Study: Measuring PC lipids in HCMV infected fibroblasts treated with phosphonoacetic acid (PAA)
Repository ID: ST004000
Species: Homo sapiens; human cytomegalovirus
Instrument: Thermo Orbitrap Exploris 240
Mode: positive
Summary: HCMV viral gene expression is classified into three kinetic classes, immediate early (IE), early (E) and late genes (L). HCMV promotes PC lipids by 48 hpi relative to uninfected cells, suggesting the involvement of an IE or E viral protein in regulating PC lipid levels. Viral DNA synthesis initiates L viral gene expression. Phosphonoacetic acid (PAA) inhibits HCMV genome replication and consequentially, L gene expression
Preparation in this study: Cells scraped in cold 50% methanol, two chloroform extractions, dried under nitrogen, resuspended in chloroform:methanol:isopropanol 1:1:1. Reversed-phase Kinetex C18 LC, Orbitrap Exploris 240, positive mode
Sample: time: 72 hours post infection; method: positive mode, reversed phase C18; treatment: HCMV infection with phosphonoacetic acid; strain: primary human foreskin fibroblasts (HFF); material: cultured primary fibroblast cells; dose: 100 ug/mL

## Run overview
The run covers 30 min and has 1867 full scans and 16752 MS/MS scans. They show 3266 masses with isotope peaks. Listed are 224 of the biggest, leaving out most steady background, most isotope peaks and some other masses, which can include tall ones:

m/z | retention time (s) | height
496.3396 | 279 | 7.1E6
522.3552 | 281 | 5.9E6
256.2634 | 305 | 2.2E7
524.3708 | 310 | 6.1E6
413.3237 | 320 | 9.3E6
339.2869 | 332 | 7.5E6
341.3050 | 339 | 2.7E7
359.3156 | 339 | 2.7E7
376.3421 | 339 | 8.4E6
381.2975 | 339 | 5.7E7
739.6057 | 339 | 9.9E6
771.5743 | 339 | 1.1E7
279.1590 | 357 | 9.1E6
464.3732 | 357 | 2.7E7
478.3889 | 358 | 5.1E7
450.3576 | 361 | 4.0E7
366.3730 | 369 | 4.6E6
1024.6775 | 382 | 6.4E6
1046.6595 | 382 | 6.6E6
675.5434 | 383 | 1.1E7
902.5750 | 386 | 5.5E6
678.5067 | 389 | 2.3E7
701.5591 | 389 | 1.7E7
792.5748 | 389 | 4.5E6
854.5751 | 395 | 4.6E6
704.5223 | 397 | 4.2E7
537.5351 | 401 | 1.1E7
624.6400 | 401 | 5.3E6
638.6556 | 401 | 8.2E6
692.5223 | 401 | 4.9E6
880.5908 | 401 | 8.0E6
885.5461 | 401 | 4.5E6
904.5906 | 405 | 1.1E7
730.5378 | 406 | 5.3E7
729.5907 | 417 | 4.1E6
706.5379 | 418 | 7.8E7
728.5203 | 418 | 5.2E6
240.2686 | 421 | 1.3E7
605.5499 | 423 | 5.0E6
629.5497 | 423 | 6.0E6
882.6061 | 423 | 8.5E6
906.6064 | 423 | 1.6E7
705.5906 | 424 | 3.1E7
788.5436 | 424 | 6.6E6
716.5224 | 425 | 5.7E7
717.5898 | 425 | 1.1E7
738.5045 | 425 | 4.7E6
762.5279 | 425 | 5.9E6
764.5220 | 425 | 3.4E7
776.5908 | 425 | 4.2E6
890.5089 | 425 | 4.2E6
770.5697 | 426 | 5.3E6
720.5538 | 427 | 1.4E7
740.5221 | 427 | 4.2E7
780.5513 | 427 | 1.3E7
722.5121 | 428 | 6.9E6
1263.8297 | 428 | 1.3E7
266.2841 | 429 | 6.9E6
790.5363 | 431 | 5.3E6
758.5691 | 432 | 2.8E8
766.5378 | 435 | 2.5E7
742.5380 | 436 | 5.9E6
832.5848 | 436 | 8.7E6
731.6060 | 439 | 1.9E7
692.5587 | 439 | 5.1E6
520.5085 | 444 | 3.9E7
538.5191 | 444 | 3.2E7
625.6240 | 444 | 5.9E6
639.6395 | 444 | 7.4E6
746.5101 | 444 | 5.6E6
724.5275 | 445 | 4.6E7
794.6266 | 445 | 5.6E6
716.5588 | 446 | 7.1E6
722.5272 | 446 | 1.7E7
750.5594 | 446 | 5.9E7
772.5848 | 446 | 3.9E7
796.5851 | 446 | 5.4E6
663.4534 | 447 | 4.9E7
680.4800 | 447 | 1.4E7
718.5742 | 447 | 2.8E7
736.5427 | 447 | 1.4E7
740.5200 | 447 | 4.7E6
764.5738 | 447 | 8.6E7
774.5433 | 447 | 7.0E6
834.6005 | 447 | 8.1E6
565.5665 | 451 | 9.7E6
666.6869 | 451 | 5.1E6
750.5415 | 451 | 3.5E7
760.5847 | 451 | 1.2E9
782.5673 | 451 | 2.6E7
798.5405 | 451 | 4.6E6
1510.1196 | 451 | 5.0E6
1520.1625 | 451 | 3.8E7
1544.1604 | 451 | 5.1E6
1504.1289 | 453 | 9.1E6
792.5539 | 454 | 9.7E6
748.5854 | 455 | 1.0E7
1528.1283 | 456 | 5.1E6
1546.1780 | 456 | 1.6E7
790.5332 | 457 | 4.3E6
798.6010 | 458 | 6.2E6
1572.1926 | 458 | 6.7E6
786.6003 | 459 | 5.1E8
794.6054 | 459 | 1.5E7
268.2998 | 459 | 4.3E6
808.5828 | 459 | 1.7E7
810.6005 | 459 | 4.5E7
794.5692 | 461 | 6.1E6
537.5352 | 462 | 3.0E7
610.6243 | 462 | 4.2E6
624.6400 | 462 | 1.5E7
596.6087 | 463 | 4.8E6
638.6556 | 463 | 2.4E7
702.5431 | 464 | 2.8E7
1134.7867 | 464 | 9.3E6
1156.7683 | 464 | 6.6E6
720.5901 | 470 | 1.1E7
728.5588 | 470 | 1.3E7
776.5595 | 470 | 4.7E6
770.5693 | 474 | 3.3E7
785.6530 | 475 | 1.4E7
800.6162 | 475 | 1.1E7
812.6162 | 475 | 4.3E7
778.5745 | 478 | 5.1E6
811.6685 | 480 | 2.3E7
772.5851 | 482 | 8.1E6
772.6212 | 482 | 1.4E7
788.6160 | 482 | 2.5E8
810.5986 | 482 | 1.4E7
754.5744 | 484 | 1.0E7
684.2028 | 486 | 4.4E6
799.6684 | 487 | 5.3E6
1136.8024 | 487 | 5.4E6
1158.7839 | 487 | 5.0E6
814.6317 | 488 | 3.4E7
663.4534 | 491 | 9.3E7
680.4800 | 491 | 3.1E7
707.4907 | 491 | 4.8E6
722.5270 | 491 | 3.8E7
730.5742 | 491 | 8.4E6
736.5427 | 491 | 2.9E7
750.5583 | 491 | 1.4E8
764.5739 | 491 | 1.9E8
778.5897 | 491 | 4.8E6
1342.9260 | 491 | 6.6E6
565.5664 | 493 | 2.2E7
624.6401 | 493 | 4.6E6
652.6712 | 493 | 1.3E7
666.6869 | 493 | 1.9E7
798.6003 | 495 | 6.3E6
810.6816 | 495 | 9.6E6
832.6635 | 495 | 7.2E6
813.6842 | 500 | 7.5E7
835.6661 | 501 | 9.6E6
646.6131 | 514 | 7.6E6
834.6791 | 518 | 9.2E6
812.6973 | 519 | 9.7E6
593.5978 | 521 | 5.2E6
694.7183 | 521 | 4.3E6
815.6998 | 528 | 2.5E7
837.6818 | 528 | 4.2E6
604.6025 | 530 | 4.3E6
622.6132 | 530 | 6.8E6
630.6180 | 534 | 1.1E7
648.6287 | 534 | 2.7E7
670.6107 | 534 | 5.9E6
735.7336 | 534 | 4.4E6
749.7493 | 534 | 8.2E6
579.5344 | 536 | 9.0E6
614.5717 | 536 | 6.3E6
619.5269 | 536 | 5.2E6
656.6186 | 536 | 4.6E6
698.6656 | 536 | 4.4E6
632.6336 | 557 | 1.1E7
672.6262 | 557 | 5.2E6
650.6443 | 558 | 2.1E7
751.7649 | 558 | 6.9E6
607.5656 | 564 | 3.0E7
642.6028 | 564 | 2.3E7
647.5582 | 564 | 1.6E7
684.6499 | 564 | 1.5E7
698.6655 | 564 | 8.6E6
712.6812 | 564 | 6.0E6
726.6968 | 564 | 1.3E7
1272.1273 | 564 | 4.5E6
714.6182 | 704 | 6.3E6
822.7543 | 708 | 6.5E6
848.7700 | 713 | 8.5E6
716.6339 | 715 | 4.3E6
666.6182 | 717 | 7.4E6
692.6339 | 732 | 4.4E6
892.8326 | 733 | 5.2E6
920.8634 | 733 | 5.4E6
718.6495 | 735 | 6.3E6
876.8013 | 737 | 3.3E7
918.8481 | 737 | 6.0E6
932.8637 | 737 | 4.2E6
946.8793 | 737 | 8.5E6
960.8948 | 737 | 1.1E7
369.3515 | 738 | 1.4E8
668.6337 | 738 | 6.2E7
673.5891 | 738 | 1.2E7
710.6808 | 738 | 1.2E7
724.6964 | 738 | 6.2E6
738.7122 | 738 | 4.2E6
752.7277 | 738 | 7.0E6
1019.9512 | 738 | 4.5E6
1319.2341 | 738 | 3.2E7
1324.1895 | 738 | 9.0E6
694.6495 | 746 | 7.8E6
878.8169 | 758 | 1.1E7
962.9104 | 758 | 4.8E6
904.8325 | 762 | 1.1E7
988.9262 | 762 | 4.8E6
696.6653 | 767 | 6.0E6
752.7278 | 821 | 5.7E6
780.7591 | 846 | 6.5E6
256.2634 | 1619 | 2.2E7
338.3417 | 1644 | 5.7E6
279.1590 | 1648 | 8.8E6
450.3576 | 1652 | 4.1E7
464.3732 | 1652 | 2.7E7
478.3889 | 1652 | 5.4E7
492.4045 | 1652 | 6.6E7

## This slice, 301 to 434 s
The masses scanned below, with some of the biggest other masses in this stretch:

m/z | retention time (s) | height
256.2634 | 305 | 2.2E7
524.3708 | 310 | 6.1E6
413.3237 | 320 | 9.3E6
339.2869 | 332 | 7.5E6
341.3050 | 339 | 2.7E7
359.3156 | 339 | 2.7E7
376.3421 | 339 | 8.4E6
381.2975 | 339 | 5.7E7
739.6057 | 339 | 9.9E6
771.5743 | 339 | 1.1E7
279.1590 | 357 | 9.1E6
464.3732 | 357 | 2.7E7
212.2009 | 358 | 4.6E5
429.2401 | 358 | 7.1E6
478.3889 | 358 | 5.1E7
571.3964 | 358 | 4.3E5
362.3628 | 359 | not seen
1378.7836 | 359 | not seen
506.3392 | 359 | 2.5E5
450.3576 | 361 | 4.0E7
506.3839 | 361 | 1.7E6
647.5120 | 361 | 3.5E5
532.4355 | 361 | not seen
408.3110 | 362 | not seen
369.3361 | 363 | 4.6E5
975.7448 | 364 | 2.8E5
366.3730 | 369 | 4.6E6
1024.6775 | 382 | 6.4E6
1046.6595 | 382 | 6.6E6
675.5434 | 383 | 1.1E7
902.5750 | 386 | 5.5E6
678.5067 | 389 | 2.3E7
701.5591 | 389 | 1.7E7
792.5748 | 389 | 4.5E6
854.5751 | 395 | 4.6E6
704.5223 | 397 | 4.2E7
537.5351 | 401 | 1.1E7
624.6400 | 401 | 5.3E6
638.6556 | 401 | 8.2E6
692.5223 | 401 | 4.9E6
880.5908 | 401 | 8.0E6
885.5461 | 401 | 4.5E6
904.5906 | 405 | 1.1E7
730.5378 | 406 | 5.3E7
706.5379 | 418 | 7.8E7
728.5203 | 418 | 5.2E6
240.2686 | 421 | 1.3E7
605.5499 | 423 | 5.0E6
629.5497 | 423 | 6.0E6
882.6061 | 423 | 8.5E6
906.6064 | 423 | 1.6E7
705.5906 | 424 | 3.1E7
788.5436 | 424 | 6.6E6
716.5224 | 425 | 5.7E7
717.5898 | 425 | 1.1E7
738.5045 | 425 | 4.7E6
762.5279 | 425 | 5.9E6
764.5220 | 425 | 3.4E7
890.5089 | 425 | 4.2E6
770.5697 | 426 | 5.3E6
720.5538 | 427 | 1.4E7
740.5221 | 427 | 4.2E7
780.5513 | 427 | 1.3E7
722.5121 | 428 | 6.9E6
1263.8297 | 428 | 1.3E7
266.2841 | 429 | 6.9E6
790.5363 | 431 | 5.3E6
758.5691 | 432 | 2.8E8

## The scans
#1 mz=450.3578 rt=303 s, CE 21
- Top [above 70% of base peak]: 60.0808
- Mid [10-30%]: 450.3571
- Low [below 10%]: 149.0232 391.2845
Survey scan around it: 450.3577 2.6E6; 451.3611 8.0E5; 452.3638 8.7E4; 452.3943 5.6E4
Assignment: The ion is C27H48NO4+.
Assigned peaks: m/z 450.3571 precursor; m/z 391.2845 C24H39O4+; m/z 149.0232 C8H5O3+; m/z 60.0808 C3H10N+

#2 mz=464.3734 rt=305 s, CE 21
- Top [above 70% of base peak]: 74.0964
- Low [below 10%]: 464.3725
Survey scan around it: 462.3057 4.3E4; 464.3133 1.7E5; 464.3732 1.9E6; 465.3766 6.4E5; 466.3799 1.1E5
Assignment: Best ion formula, uncertain: C28H50NO4+.
Assigned peaks: m/z 464.3725 precursor; m/z 74.0964 C4H12N+

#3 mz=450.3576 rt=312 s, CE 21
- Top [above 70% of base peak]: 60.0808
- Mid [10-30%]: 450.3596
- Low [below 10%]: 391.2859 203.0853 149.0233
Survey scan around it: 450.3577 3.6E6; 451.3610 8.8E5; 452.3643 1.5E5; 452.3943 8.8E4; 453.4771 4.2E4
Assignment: The ion is C27H48NO4+.
Assigned peaks: m/z 450.3596 precursor; m/z 149.0233 C8H5O3+; m/z 60.0808 C3H10N+

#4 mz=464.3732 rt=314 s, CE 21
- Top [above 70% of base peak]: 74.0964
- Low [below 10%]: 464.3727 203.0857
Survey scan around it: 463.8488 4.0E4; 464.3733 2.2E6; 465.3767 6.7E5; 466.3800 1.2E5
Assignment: Best ion formula, uncertain: C28H50NO4+.
Assigned peaks: m/z 464.3727 precursor; m/z 74.0964 C4H12N+

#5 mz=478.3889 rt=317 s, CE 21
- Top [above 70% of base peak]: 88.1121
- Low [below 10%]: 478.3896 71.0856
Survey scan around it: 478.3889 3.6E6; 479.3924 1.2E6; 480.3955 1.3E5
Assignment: Best ion formula, uncertain: C29H52NO4+.
Assigned peaks: m/z 478.3896 precursor; m/z 88.1121 C5H14N+; m/z 71.0856 C5H11+

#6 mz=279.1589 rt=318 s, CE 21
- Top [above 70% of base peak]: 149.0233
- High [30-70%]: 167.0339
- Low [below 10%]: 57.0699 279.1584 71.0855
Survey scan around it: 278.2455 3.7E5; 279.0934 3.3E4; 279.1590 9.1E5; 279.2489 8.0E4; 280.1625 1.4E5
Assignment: The ion is C16H23O4+. Likely class: Benzene and substituted derivatives.
Assigned peaks: m/z 279.1584 precursor; m/z 167.0339 C8H7O4+; m/z 149.0233 C8H5O3+; m/z 71.0855 C5H11+; m/z 57.0699 C4H9+

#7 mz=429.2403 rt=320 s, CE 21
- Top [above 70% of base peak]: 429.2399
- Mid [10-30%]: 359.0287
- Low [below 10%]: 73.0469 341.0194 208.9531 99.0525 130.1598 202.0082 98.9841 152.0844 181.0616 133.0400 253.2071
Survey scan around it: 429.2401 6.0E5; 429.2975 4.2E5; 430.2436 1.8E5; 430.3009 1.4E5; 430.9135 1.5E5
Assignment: Reads as siloxane background ion. A better scan would help confirm this.

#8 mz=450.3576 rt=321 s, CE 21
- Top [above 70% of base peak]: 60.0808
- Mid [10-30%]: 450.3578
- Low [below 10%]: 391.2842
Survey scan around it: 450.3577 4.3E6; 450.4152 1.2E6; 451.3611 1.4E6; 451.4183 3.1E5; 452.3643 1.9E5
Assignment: The ion is C27H48NO4+.
Assigned peaks: m/z 450.3578 precursor; m/z 391.2842 C24H39O4+; m/z 60.0808 C3H10N+

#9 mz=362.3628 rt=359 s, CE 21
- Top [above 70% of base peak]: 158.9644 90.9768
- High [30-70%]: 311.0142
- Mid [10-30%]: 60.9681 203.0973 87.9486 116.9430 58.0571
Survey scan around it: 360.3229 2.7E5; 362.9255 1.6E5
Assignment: The ion is C21H48NO3+. Another ion of the same compound would help confirm this. Much of the strong signal is not assigned to this ion.

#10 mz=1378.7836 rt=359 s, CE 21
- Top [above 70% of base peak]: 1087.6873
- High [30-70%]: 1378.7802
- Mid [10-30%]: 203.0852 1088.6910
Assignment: C65H117N3NaO26+; most likely C65H117N3O26 as [M+Na]+. No structure assigned.
Ranked candidates for C65H117N3O26 [M+Na]+: GM2 d18:1/16:0, CCCCCCCCCCCCCC=CC(O)C(COC1OC(CO)C(OC2OC(CO)C(OC3OC(CO)C(O)C(O)C3NC(C)=O)C(OC3(C(=O)O)CC(O)C(NC(C)=O)C(C(O)C(O)CO)O3)C2O)C(O)C1O)NC(=O)CCCCCCCCCCCCCCC (45%); GM2 d20:0/14:1, CCCCC=CCCCCCCCC(=O)NC(COC1OC(CO)C(OC2OC(CO)C(OC3OC(CO)C(O)C(O)C3NC(C)=O)C(OC3(C(=O)O)CC(O)C(NC(C)=O)C(C(O)C(O)CO)O3)C2O)C(O)C1O)C(O)CCCCCCCCCCCCCCCCC (15%); CCCCCCCCCCCCCC=CC(O)C(COC1OC(CO)C(OC2OC(CO)C(OC3OC(COC4(C(=O)O)CC(O)C(NC(C)=O)C(C(O)C(O)CO)O4)C(O)C(O)C3NC(C)=O)C(O)C2O)C(O)C1O)NC(=O)CCCCCCCCCCCCCCC (6%); something else (34%)
Assigned peaks: m/z 1378.7802 precursor; m/z 203.0852 C16H11+

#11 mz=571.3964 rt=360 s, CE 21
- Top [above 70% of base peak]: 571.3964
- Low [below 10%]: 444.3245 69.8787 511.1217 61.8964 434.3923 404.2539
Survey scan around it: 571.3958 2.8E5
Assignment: Best ion formula, uncertain: C33H56NaO6+. Another ion of the same compound would help confirm this.

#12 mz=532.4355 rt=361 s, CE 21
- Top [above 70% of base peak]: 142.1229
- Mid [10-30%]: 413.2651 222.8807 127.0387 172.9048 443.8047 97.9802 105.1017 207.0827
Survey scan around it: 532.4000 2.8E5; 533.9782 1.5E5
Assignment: Tentative formulas, best first: C33H58NO4+ 0.34.

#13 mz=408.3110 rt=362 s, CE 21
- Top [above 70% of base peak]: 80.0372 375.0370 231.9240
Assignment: Best ion formula, uncertain: C24H42NO4+. Much of the strong signal is not assigned to this ion.

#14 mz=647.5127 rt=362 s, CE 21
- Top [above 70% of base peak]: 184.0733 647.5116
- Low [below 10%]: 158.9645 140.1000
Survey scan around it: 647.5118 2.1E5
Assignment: Lipid: SM 30:1;O2 (C35H71N2O6P, [M+H]+). Sum composition; the individual chains are not resolved.
Assigned peaks: m/z 647.5116 precursor; m/z 184.0733 C5H15NO4P+

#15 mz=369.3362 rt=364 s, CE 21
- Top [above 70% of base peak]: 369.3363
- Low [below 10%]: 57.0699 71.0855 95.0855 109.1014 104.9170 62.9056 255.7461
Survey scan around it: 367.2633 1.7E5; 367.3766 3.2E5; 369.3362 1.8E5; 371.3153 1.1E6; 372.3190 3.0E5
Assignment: The ion is C23H45O3+.
Assigned peaks: m/z 369.3363 precursor; m/z 109.1014 C8H13+; m/z 95.0855 C7H11+; m/z 71.0855 C5H11+; m/z 57.0699 C4H9+

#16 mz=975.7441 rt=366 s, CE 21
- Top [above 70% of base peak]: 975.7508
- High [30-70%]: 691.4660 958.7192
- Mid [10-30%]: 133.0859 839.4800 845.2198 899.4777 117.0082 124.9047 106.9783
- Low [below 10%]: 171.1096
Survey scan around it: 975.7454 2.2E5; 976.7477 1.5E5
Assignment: Precursor loses NH3 to 958.7192.

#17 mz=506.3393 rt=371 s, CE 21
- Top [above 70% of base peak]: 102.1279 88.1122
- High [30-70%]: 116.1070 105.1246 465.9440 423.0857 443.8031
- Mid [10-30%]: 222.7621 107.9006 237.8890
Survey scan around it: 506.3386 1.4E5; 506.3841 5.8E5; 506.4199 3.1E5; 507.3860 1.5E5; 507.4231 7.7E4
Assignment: The ion is C29H49NO4P+. Another ion of the same compound would help confirm this.

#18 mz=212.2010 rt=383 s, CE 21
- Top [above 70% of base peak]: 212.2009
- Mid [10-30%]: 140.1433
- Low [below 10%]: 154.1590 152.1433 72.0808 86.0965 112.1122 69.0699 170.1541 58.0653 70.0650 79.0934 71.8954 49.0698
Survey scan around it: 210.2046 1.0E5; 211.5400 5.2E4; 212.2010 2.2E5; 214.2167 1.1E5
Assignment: The ion is C13H26NO+.
Assigned peaks: m/z 212.2009 precursor; m/z 170.1541 C10H20NO+; m/z 154.1590 C10H20N+; m/z 152.1433 C10H18N+; m/z 140.1433 C9H18N+; m/z 112.1122 C7H14N+; m/z 86.0965 C5H12N+; m/z 72.0808 C4H10N+; m/z 70.0650 C4H8N+; m/z 69.0699 C5H9+; m/z 58.0653 C3H8N+

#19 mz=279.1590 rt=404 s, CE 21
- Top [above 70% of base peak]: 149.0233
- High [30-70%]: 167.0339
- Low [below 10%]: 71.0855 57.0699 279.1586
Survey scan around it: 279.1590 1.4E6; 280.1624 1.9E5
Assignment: [M+H]+ of C16H22O4; best candidate, uncertain: MEHP, CCCCC(CC)COC(=O)c1ccccc1C(=O)O. Likely class: Benzene and substituted derivatives.
Ranked candidates for C16H22O4 [M+H]+: MEHP, CCCCC(CC)COC(=O)c1ccccc1C(=O)O (67%); Octyl hydrogen phthalate, CCCCCCCCOC(=O)c1ccccc1C(=O)O (4%); something else (29%)
Assigned peaks: m/z 279.1586 precursor; m/z 167.0339 C8H7O4+; m/z 149.0233 C8H5O3+; m/z 71.0855 C5H11+; m/z 57.0699 C4H9+

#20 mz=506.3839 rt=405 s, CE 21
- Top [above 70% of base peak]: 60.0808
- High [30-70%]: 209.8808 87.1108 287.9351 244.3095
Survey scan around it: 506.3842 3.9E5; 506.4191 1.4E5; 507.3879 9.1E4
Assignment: Best ion formula, uncertain: C30H52NO5+. Much of the strong signal is not assigned to this ion.

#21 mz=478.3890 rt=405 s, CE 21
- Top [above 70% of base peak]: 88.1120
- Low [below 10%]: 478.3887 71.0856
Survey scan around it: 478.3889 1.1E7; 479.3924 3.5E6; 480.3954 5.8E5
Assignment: Best ion formula, uncertain: C29H52NO4+.
Assigned peaks: m/z 478.3887 precursor; m/z 88.1120 C5H14N+; m/z 71.0856 C5H11+

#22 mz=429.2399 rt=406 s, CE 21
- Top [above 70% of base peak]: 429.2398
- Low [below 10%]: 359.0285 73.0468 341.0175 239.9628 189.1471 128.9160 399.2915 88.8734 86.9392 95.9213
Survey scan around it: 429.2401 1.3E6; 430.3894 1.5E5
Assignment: Reads as siloxane background ion. A better scan would help confirm this.

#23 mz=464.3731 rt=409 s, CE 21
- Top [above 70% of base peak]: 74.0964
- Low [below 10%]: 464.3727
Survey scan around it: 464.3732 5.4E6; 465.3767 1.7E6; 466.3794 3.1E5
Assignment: Best ion formula, uncertain: C28H50NO4+.
Assigned peaks: m/z 464.3727 precursor; m/z 74.0964 C4H12N+

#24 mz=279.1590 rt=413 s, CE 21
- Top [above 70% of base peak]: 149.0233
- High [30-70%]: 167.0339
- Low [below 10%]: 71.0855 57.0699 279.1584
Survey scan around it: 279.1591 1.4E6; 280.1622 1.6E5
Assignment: [M+H]+ of C16H22O4; best candidate, uncertain: MEHP, CCCCC(CC)COC(=O)c1ccccc1C(=O)O. Likely class: Benzene and substituted derivatives.
Ranked candidates for C16H22O4 [M+H]+: MEHP, CCCCC(CC)COC(=O)c1ccccc1C(=O)O (67%); Octyl hydrogen phthalate, CCCCCCCCOC(=O)c1ccccc1C(=O)O (4%); something else (29%)
Assigned peaks: m/z 279.1584 precursor; m/z 167.0339 C8H7O4+; m/z 149.0233 C8H5O3+; m/z 71.0855 C5H11+; m/z 57.0699 C4H9+

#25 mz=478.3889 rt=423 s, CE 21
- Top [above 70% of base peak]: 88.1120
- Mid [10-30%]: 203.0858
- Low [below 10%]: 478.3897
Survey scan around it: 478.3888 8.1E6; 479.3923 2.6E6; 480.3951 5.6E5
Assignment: Best ion formula, uncertain: C29H52NO4+.
Assigned peaks: m/z 478.3897 precursor; m/z 88.1120 C5H14N+

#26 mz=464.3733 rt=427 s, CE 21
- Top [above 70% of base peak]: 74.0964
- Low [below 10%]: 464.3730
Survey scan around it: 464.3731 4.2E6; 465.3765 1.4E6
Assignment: Best ion formula, uncertain: C28H50NO4+.
Assigned peaks: m/z 464.3730 precursor; m/z 74.0964 C4H12N+

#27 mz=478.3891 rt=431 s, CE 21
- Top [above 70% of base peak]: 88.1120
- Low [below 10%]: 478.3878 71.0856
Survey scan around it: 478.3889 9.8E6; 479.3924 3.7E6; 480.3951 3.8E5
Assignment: Best ion formula, uncertain: C29H52NO4+.
Assigned peaks: m/z 478.3878 precursor; m/z 88.1120 C5H14N+; m/z 71.0856 C5H11+

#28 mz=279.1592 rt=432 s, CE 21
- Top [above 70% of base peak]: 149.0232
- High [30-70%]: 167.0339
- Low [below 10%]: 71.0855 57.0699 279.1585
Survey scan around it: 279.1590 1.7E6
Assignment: [M+H]+ of C16H22O4; best candidate, uncertain: MEHP, CCCCC(CC)COC(=O)c1ccccc1C(=O)O. Likely class: Benzene and substituted derivatives.
Ranked candidates for C16H22O4 [M+H]+: MEHP, CCCCC(CC)COC(=O)c1ccccc1C(=O)O (67%); Octyl hydrogen phthalate, CCCCCCCCOC(=O)c1ccccc1C(=O)O (4%); something else (29%)
Assigned peaks: m/z 279.1585 precursor; m/z 167.0339 C8H7O4+; m/z 149.0232 C8H5O3+; m/z 71.0855 C5H11+; m/z 57.0699 C4H9+

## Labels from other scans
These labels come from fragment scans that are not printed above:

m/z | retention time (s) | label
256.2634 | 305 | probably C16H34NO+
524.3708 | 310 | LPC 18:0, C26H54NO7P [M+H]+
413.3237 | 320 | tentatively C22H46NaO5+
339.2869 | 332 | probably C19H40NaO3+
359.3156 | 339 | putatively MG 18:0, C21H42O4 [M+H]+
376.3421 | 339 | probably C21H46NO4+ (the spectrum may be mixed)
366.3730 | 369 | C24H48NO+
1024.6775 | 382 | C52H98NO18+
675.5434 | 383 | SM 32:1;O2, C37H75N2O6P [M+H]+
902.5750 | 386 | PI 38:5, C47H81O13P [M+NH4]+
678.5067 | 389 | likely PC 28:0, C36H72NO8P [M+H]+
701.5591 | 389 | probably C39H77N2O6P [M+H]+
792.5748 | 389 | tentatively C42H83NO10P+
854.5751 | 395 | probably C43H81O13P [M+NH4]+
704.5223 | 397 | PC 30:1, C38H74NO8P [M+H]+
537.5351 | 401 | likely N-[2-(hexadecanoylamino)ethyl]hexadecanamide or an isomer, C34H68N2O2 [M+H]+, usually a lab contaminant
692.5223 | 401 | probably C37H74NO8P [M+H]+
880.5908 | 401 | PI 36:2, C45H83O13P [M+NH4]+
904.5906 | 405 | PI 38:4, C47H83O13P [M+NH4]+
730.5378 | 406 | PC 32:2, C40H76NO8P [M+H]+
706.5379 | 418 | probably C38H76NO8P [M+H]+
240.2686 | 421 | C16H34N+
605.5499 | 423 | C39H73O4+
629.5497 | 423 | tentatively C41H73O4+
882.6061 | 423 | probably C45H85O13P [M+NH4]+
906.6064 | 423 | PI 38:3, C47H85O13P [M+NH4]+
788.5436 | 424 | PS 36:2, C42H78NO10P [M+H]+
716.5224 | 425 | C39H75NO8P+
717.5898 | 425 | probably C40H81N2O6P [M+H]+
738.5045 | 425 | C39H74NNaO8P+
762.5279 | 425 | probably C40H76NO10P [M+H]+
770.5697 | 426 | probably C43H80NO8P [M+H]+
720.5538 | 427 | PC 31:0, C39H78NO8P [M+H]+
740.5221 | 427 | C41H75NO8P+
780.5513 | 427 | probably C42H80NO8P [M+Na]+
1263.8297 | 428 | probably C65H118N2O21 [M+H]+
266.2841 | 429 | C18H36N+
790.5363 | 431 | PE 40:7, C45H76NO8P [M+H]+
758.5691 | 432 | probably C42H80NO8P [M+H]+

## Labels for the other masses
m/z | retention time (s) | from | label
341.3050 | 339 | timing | probably [M+H-H2O]+ of the molecule that gives 359.3156 (putatively MG 18:0)
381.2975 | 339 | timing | probably [M+Na]+ of the molecule that gives 359.3156 (putatively MG 18:0)
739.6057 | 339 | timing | probably [2M+Na]+ of the molecule that gives 359.3156 (putatively MG 18:0)
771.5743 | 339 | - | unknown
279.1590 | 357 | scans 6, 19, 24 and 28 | tentatively MEHP, C16H22O4 [M+H]+, usually a lab contaminant
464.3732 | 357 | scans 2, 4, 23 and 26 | tentatively C28H50NO4+
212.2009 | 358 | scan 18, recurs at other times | C13H26NO+ (perhaps background, or a peak's tail)
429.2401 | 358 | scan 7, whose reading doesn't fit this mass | unknown
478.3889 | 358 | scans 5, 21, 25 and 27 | tentatively C29H52NO4+
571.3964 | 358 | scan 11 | tentatively C33H56NaO6+
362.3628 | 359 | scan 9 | probably C21H48NO3+ (the spectrum may be mixed) (not in the survey scan, so doubtful)
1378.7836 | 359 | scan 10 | probably C65H117N3O26 [M+Na]+ (not in the survey scan, so doubtful)
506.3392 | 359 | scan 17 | probably C29H49NO4P+
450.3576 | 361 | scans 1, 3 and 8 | C27H48NO4+
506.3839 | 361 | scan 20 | tentatively C30H52NO5+ (the spectrum may be mixed)
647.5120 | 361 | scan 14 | SM 30:1;O2, C35H71N2O6P [M+H]+
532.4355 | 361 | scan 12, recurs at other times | unknown (perhaps background, or a peak's tail)
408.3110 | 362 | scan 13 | tentatively C24H42NO4+ (the spectrum may be mixed) (not in the survey scan, so doubtful)
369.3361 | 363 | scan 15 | C23H45O3+
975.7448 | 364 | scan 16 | unknown
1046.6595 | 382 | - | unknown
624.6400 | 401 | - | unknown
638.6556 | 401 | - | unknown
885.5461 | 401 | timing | probably [M+Na]+ of the molecule that gives 880.5908 (PI 36:2)
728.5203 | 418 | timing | probably [M+Na]+ of the molecule that gives 706.5379 (C38H76NO8P)
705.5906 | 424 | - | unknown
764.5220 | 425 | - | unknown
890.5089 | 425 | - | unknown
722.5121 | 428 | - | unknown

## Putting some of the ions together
- At 339 s, 4 masses probably come from one molecule, putatively MG 18:0 (C21H42O4): 359.3156 [M+H]+, 381.2975 [M+Na]+, 341.3050 [M+H-H2O]+ and 739.6057 [2M+Na]+.
- At 401 s, 2 masses probably come from one molecule, PI 36:2 (C45H83O13P): 880.5908 [M+NH4]+ and 885.5461 [M+Na]+.
- At 418 s, 2 masses probably come from one molecule, C38H76NO8P: 706.5379 [M+H]+ and 728.5203 [M+Na]+.